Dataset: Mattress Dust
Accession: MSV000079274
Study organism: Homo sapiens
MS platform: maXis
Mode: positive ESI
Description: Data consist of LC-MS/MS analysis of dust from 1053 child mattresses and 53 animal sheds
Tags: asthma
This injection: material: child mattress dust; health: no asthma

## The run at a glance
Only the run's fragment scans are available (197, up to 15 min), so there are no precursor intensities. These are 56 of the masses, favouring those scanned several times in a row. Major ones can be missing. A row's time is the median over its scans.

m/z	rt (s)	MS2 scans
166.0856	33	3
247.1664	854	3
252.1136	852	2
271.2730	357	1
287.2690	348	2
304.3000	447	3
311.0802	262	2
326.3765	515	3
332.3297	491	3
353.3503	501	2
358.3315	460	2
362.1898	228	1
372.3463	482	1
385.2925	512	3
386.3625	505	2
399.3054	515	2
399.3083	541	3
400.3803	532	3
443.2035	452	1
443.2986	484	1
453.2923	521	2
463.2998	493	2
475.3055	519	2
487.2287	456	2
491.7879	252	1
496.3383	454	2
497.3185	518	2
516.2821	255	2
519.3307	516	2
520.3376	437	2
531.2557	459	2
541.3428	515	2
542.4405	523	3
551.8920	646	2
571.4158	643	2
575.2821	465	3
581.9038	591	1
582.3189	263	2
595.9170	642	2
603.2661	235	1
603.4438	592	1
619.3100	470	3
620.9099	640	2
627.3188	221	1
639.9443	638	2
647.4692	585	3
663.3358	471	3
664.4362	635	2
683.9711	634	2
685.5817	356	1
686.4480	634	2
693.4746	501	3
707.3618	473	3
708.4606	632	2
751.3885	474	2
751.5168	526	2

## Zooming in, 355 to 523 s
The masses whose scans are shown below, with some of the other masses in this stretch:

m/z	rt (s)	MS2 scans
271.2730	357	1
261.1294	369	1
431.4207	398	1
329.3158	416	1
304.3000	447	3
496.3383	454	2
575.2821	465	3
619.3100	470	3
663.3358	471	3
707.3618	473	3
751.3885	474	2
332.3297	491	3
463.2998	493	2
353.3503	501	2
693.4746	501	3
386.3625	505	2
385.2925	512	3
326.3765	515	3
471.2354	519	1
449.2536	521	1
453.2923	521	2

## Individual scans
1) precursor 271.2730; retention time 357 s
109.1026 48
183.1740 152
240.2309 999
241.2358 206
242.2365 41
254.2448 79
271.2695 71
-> C16H35N2O+; most likely C16H34N2O as [M+H]+. No structure assigned.
Assigned peaks: 109.1026 C8H13+; 183.1740 C12H23O+; 240.2309 C15H30NO+; 254.2448 C16H32NO+

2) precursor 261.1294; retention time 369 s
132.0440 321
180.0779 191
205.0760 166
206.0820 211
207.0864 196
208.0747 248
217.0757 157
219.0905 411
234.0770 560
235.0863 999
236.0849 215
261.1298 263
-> Likely calcium adduct ion: CaC10H25N2OS+.

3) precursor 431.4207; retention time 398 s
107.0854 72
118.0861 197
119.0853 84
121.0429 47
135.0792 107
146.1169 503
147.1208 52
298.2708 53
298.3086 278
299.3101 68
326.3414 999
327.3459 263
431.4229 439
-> [M+H]+ of C25H54N2O3; probably CCCCCCCCCCCCCCCCN(CCO)CCCN(CCO)CCO or a near isomer.
Assigned peaks: 107.0854 C8H11+; 118.0861 C5H12NO2+; 119.0853 C9H11+; 135.0792 C9H11O+; 146.1169 C7H16NO2+; 298.3086 C19H40NO+; 326.3414 C21H44NO+; 431.4229 C25H55N2O3+ precursor

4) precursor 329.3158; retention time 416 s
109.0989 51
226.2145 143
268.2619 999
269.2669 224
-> C19H41N2O2+; most likely C19H40N2O2 as [M+H]+. No structure assigned.
Assigned peaks: 226.2145 C14H28NO+; 268.2619 C17H34NO+
Structure candidates for C19H40N2O2 [M+H]+, most likely first: N,N-dimethyl-3-(tetradecanoylamino)propan-1-amine oxide, CCCCCCCCCCCCCC(=O)NCCC[N+](C)(C)[O-]: 19%; none of these: 81%

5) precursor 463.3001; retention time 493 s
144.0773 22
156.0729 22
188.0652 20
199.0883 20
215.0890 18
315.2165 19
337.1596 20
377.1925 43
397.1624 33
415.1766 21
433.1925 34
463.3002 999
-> Ion formula probably C25H44NaO6+. Another ion of the same compound would help confirm this.
Assigned peaks: 337.1596 C16H26NaO6+; 377.1925 C19H30NaO6+; 463.3002 C25H44NaO6+ precursor

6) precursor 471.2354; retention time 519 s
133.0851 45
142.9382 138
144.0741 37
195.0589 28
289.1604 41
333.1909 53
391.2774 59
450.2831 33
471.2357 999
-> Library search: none. Formula candidates: C21H44O5PS2+ 0.45. Mass differences fit SO3 to 391.2774.

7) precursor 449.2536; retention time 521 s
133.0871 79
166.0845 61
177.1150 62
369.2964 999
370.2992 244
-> [M+Na]+ of C20H42O7S; probably 2-[2-(2-tetradecoxyethoxy)ethoxy]ethyl hydrogen sulfate, CCCCCCCCCCCCCCOCCOCCOCCOS(=O)(=O)O or a near isomer.
Assigned peaks: 133.0871 C6H13O3+; 369.2964 C20H42NaO4+

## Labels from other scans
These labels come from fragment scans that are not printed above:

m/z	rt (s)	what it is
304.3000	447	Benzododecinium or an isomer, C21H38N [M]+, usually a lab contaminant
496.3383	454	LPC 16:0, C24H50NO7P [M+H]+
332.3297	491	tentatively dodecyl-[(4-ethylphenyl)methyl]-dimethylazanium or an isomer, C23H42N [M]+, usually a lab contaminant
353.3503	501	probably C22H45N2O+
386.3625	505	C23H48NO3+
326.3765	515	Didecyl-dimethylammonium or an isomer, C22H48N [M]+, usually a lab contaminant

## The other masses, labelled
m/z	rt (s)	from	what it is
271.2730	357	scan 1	probably C16H34N2O [M+H]+
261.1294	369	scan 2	probably a calcium adduct ion
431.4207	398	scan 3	likely CCCCCCCCCCCCCCCCN(CCO)CCCN(CCO)CCO or an isomer, C25H54N2O3 [M+H]+
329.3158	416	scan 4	probably C19H40N2O2 [M+H]+
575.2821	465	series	probably a PEG-type polymer or detergent, one of a series 44.026 Da apart in neutral mass
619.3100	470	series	probably a PEG-type polymer or detergent, one of a series 44.026 Da apart in neutral mass
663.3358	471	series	probably a PEG-type polymer or detergent, one of a series 44.026 Da apart in neutral mass
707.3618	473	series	probably a PEG-type polymer or detergent, one of a series 44.026 Da apart in neutral mass
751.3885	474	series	probably a PEG-type polymer or detergent, one of a series 44.026 Da apart in neutral mass
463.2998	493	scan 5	tentatively C25H44NaO6+
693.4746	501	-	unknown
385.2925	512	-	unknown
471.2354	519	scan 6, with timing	probably [M+2Na-H]+ of the molecule that gives 449.2536 (C20H42O7S), usually a lab contaminant
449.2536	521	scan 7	likely 2-[2-(2-tetradecoxyethoxy)ethoxy]ethyl hydrogen sulfate or an isomer, C20H42O7S [M+Na]+, usually a lab contaminant
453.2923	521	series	probably a PEG-type polymer or detergent, one of a series 44.026 Da apart in neutral mass

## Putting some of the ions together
- At 521 s, 2 masses probably come from one molecule, likely 2-[2-(2-tetradecoxyethoxy)ethoxy]ethyl hydrogen sulfate or an isomer (C20H42O7S), usually a lab contaminant: 449.2536 [M+Na]+ and 471.2354 [M+2Na-H]+.